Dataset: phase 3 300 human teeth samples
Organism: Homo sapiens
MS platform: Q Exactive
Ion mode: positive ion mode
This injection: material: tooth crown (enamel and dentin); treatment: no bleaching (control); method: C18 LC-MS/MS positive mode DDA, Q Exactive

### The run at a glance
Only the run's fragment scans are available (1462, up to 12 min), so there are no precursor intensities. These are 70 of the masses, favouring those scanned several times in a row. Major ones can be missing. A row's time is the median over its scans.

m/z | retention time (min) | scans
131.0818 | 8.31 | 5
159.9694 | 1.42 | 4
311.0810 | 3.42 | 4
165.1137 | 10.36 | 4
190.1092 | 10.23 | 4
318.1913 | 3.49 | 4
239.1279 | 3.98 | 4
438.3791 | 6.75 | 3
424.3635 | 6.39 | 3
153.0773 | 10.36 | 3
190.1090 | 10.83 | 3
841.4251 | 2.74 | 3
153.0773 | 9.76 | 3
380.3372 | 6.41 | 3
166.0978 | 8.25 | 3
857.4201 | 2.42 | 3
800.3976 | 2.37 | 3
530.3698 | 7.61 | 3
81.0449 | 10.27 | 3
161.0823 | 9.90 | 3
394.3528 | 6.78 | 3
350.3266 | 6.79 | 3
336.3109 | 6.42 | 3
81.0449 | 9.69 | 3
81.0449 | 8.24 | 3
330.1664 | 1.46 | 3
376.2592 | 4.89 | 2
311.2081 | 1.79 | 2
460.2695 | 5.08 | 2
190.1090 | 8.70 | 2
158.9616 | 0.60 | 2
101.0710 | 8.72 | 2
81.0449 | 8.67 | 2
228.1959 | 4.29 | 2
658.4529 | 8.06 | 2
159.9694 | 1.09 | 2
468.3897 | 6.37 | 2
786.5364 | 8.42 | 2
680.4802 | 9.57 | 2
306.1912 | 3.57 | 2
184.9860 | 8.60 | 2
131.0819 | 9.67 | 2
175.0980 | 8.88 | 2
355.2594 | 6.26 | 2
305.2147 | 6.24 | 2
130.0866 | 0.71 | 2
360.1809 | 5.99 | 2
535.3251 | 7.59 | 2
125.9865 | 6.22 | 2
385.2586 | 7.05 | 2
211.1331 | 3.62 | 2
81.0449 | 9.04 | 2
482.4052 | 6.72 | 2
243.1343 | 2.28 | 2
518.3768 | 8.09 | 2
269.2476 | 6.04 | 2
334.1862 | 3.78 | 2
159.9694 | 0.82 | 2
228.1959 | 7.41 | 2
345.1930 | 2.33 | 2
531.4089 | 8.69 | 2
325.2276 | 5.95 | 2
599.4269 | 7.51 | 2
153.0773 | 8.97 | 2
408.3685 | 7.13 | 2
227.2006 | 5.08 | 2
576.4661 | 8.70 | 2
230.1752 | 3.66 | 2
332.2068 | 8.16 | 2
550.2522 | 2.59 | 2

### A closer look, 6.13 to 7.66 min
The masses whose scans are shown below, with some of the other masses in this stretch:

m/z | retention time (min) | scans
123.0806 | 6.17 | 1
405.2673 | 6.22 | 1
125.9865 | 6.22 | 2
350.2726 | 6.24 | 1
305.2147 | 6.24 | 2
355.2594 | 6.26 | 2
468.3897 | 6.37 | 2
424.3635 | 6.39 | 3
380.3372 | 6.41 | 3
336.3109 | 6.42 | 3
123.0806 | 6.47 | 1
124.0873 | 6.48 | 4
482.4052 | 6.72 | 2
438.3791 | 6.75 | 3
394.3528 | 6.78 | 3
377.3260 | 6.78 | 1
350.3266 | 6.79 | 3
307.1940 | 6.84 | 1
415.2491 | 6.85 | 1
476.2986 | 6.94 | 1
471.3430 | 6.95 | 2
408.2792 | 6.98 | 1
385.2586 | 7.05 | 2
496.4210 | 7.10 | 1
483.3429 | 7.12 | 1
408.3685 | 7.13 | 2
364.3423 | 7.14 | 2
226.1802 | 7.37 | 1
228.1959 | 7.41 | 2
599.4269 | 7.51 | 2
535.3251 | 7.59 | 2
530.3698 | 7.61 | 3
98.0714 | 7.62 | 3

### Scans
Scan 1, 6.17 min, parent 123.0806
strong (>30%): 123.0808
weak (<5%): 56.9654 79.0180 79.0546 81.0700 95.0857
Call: Likely formula C8H10O ([M+H]+, ion C8H11O+). Estimated probability 0.90.
Ranked candidates for C8H10O [M+H]+: dispiro[2.0.24.13]heptane-7-carbaldehyde, O=CC1C2(CC2)C12CC2, p=15% | 6-methylbicyclo[2.2.1]hept-5-en-2-one, CC1=CC2CC(=O)C1C2, p=5% | 2-methylidenehepta-3,5-dienal, C=C(C=O)C=CC=CC, p=4% | other, p=76%
Peaks: 79.0180 C5H3O+ (loss of C3H8) | 79.0546 C6H7+ (loss of C2H4O) | 81.0700 C6H9+ (loss of C2H2O) | 95.0857 C7H11+ (loss of CO) | 123.0808 C8H11O+ precursor

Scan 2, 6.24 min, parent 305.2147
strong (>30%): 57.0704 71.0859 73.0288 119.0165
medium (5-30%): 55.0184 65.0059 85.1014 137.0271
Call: Likely formula C16H32O3S ([M+H]+, ion C16H33O3S+). Estimated probability 0.98.
Ranked candidates for C16H32O3S [M+H]+: CCCCCCCCCCCCOC(=O)CC[S+](C)[O-] (in silico), p=16% | other, p=84%
Peaks: 55.0184 C3H3O+ | 57.0704 C4H9+ | 65.0059 CH5OS+ | 71.0859 C5H11+ | 73.0288 C3H5O2+ | 85.1014 C6H13+ | 119.0165 C4H7O2S+ | 137.0271 C4H9O3S+

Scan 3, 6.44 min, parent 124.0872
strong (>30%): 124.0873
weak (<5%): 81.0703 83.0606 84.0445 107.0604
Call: Ion formula C6H10N3+; adduct and structure open. Estimated probability 1.00. Class: Diazines.
Peaks: 83.0606 C4H7N2+ (loss of C2H3N) | 107.0604 C6H7N2+ (loss of NH3) | 124.0873 C6H10N3+ precursor

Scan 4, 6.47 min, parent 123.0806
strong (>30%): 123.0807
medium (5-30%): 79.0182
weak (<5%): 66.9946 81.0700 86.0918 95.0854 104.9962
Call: Ion formula C8H11O+; adduct and structure open. May be an in-source fragment. Estimated probability 0.99.
Peaks: 79.0182 C5H3O+ (loss of C3H8) | 81.0700 C6H9+ (loss of C2H2O) | 95.0854 C7H11+ (loss of CO) | 123.0807 C8H11O+ precursor

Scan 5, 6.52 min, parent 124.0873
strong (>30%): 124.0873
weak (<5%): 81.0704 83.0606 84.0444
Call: Ion formula C6H10N3+; adduct and structure open. Estimated probability 0.90.
Peaks: 83.0606 C4H7N2+ (loss of C2H3N) | 124.0873 C6H10N3+ precursor

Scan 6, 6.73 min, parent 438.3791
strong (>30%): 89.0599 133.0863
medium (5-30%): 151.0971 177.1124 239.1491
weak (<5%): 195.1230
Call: Likely formula C23H48O6 ([M+NH4]+, ion C23H52NO6+). Estimated probability 0.90. Class: Organooxygen compounds.
Ranked candidates for C23H48O6 [M+NH4]+: 2-[2-[2-[2-(2-tridecoxyethoxy)ethoxy]ethoxy]ethoxy]ethanol, CCCCCCCCCCCCCOCCOCCOCCOCCOCCO, p=13% | CCCCCCCCCCCC(C)OCCOCCOCCOCCOCCO (in silico), p=8% | CCCCCCCC(CCCCC)OCCOCCOCCOCCOCCO, p=3% | other, p=76%
Peaks: 151.0971 C6H15O4+ | 195.1230 C8H19O5+ | 239.1491 C10H23O6+

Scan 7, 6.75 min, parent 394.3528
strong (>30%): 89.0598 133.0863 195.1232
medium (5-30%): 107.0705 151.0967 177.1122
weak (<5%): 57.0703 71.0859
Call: Likely formula C21H44O5 ([M+NH4]+, ion C21H48NO5+). Estimated probability 0.98. Class: Organooxygen compounds.
Ranked candidates for C21H44O5 [M+NH4]+: 2-[2-[2-(2-tridecoxyethoxy)ethoxy]ethoxy]ethanol, CCCCCCCCCCCCCOCCOCCOCCOCCO, p=13% | 2-[2-[2-(2-tridecan-7-yloxyethoxy)ethoxy]ethoxy]ethanol, CCCCCCC(CCCCCC)OCCOCCOCCOCCO, p=6% | CCCCCCCCCCCC(C)OCCOCCOCCOCCO (in silico), p=4% | other, p=77%
Peaks: 107.0705 C4H11O3+ | 151.0967 C6H15O4+ | 195.1232 C8H19O5+

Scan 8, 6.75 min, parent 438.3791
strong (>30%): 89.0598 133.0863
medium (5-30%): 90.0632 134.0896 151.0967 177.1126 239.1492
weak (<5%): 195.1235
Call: Likely formula C23H48O6 ([M+NH4]+, ion C23H52NO6+). Estimated probability 0.90. Class: Organooxygen compounds.
Ranked candidates for C23H48O6 [M+NH4]+: 2-[2-[2-[2-(2-tridecoxyethoxy)ethoxy]ethoxy]ethoxy]ethanol, CCCCCCCCCCCCCOCCOCCOCCOCCOCCO, p=13% | CCCCCCCCCCCC(C)OCCOCCOCCOCCOCCO (in silico), p=8% | CCCCCCCC(CCCCC)OCCOCCOCCOCCOCCO, p=3% | other, p=76%
Peaks: 151.0967 C6H15O4+ | 239.1492 C10H23O6+

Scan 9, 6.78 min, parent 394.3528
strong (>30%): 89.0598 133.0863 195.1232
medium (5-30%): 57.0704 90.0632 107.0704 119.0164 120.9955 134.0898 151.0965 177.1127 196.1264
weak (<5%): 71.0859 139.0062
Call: Likely formula C21H44O5 ([M+NH4]+, ion C21H48NO5+). Estimated probability 0.96. Class: Organooxygen compounds.
Ranked candidates for C21H44O5 [M+NH4]+: 2-[2-[2-(2-tridecoxyethoxy)ethoxy]ethoxy]ethanol, CCCCCCCCCCCCCOCCOCCOCCOCCO, p=13% | 2-[2-[2-(2-tridecan-7-yloxyethoxy)ethoxy]ethoxy]ethanol, CCCCCCC(CCCCCC)OCCOCCOCCOCCO, p=6% | CCCCCCCCCCCC(C)OCCOCCOCCOCCO (in silico), p=4% | other, p=77%
Peaks: 57.0704 C4H9+ | 71.0859 C5H11+ | 107.0704 C4H11O3+ | 151.0965 C6H15O4+ | 195.1232 C8H19O5+

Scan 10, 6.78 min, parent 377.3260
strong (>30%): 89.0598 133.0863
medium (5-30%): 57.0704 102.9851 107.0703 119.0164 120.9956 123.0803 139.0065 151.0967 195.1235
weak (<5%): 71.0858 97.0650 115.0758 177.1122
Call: Elutes with scan 7, and together they fit one molecule, C21H44O5, as [M+NH4]+ there and [M+H]+ here. [M+H]+ of C21H44O5; a weak lead is 2-[2-[2-(2-tridecoxyethoxy)ethoxy]ethoxy]ethanol, CCCCCCCCCCCCCOCCOCCOCCOCCO or something close to it. Estimated probability 0.51. Class: Organooxygen compounds.
Ranked candidates for C21H44O5 [M+H]+: 2-[2-[2-(2-tridecoxyethoxy)ethoxy]ethoxy]ethanol, CCCCCCCCCCCCCOCCOCCOCCOCCO, p=42% | other, p=58%
Peaks: 57.0704 C4H9+ | 97.0650 C6H9O+ | 107.0703 C4H11O3+ | 123.0803 C8H11O+ | 151.0967 C6H15O4+ | 195.1235 C8H19O5+

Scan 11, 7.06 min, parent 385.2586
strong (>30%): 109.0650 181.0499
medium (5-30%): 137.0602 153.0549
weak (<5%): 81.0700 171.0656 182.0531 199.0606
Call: Likely formula C21H36O6 ([M+H]+, ion C21H37O6+). Estimated probability 0.97.
Ranked candidates for C21H36O6 [M+H]+: tributyl cyclohexane-1,2,3-tricarboxylate, CCCCOC(=O)C1CCCC(C(=O)OCCCC)C1C(=O)OCCCC, p=22% | tributyl cyclohexane-1,2,4-tricarboxylate, CCCCOC(=O)C1CCC(C(=O)OCCCC)C(C(=O)OCCCC)C1, p=15% | tris(2-methylpropyl) cyclohexane-1,2,3-tricarboxylate, CC(C)COC(=O)C1CCCC(C(=O)OCC(C)C)C1C(=O)OCC(C)C, p=9% | tributyl cyclohexane-1,3,5-tricarboxylate, CCCCOC(=O)C1CC(C(=O)OCCCC)CC(C(=O)OCCCC)C1, p=6% | tris(2-methylpropyl) cyclohexane-1,2,4-tricarboxylate, CC(C)COC(=O)C1CCC(C(=O)OCC(C)C)C(C(=O)OCC(C)C)C1, p=6% | other, p=42%
Peaks: 109.0650 C7H9O+ | 137.0602 C8H9O2+ | 153.0549 C8H9O3+ | 171.0656 C8H11O4+ | 181.0499 C9H9O4+

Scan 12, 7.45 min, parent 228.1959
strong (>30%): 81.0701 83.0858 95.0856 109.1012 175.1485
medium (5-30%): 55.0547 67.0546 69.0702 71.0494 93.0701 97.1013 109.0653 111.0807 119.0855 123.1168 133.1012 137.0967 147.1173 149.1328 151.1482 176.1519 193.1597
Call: Ion formula C13H26NO2+; adduct and structure open. Estimated probability 1.00. Class: Fatty Acyls.
Peaks: 55.0547 C4H7+ | 67.0546 C5H7+ | 69.0702 C5H9+ | 71.0494 C4H7O+ | 81.0701 C6H9+ | 83.0858 C6H11+ | 93.0701 C7H9+ | 95.0856 C7H11+ | 97.1013 C7H13+ | 109.0653 C7H9O+ | 109.1012 C8H13+ | 111.0807 C7H11O+ | 119.0855 C9H11+ | 123.1168 C9H15+ | 133.1012 C10H13+ | 147.1173 C11H15+ | 149.1328 C11H17+ | 151.1482 C11H19+ (loss of C2H7NO2) | 175.1485 C13H19+ (loss of 2 H2O + NH3) | 193.1597 C13H21O+ (loss of H2O + NH3)

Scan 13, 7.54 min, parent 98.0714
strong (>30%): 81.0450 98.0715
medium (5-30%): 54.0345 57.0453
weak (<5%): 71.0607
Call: Ion formula C4H8N3+; adduct and structure open. Estimated probability 1.00.
Peaks: 54.0345 C3H4N+ (loss of CH4N2) | 57.0453 C2H5N2+ (loss of C2H3N) | 81.0450 C4H5N2+ (loss of NH3) | 98.0715 C4H8N3+ precursor

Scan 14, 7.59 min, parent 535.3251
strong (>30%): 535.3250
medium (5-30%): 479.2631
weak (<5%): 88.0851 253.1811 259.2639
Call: Ion formula C28H48NaO8+; adduct and structure open. Estimated probability 0.95.
Peaks: 253.1811 C15H25O3+ | 259.2639 C16H35O2+ | 479.2631 C24H40NaO8+ (loss of C4H8) | 535.3250 C28H48NaO8+ precursor

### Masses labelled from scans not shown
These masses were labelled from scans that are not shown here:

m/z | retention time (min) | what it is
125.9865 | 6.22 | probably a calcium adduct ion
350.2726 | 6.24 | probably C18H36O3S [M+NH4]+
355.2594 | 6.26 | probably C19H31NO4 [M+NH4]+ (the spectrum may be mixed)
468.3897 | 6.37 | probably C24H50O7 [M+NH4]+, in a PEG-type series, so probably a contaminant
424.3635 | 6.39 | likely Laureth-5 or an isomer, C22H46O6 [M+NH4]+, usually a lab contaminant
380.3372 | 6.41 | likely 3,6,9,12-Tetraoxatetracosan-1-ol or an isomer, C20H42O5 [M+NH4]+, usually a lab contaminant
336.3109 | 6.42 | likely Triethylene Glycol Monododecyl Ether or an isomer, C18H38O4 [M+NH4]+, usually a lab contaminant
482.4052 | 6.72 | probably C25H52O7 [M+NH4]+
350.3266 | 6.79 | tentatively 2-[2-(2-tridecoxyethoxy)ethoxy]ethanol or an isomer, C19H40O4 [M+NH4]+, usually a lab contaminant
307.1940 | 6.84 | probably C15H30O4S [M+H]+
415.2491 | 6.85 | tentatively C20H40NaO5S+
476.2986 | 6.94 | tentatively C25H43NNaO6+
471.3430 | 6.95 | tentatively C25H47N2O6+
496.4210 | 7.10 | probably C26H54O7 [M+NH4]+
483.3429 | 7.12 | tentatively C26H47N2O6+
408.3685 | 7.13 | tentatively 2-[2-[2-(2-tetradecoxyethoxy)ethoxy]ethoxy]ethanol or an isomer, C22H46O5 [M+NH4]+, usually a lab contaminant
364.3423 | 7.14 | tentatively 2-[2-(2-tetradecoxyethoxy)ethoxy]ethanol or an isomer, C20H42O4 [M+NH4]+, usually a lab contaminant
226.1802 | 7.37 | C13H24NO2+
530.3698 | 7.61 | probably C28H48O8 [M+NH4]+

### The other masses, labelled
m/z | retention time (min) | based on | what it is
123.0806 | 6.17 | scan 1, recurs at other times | probably C8H10O [M+H]+ (perhaps background, or a peak's tail)
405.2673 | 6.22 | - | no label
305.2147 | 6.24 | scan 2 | probably C16H32O3S [M+H]+
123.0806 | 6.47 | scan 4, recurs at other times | C8H11O+ (perhaps background, or a peak's tail)
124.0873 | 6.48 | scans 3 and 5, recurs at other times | C6H10N3+ (perhaps background, or a peak's tail)
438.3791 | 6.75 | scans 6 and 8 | probably C23H48O6 [M+NH4]+
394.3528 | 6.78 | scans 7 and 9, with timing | probably [M+NH4]+ of the molecule that gives 377.3260 (C21H44O5), usually a lab contaminant
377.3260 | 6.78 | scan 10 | tentatively 2-[2-[2-(2-tridecoxyethoxy)ethoxy]ethoxy]ethanol or an isomer, C21H44O5 [M+H]+, usually a lab contaminant
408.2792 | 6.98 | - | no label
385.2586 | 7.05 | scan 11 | probably C21H36O6 [M+H]+
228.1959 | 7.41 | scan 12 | C13H26NO2+
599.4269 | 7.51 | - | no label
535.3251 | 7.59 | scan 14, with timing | probably [M+Na]+ of the molecule that gives 530.3698 (C28H48O8)
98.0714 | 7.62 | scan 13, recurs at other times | C4H8N3+ (perhaps background, or a peak's tail)

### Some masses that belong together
- At 6.78 min, 2 masses probably come from one molecule, tentatively 2-[2-[2-(2-tridecoxyethoxy)ethoxy]ethoxy]ethanol or an isomer (C21H44O5), usually a lab contaminant: 377.3260 [M+H]+ and 394.3528 [M+NH4]+.
- At 7.61 min, 2 masses probably come from one molecule, C28H48O8: 530.3698 [M+NH4]+ and 535.3251 [M+Na]+.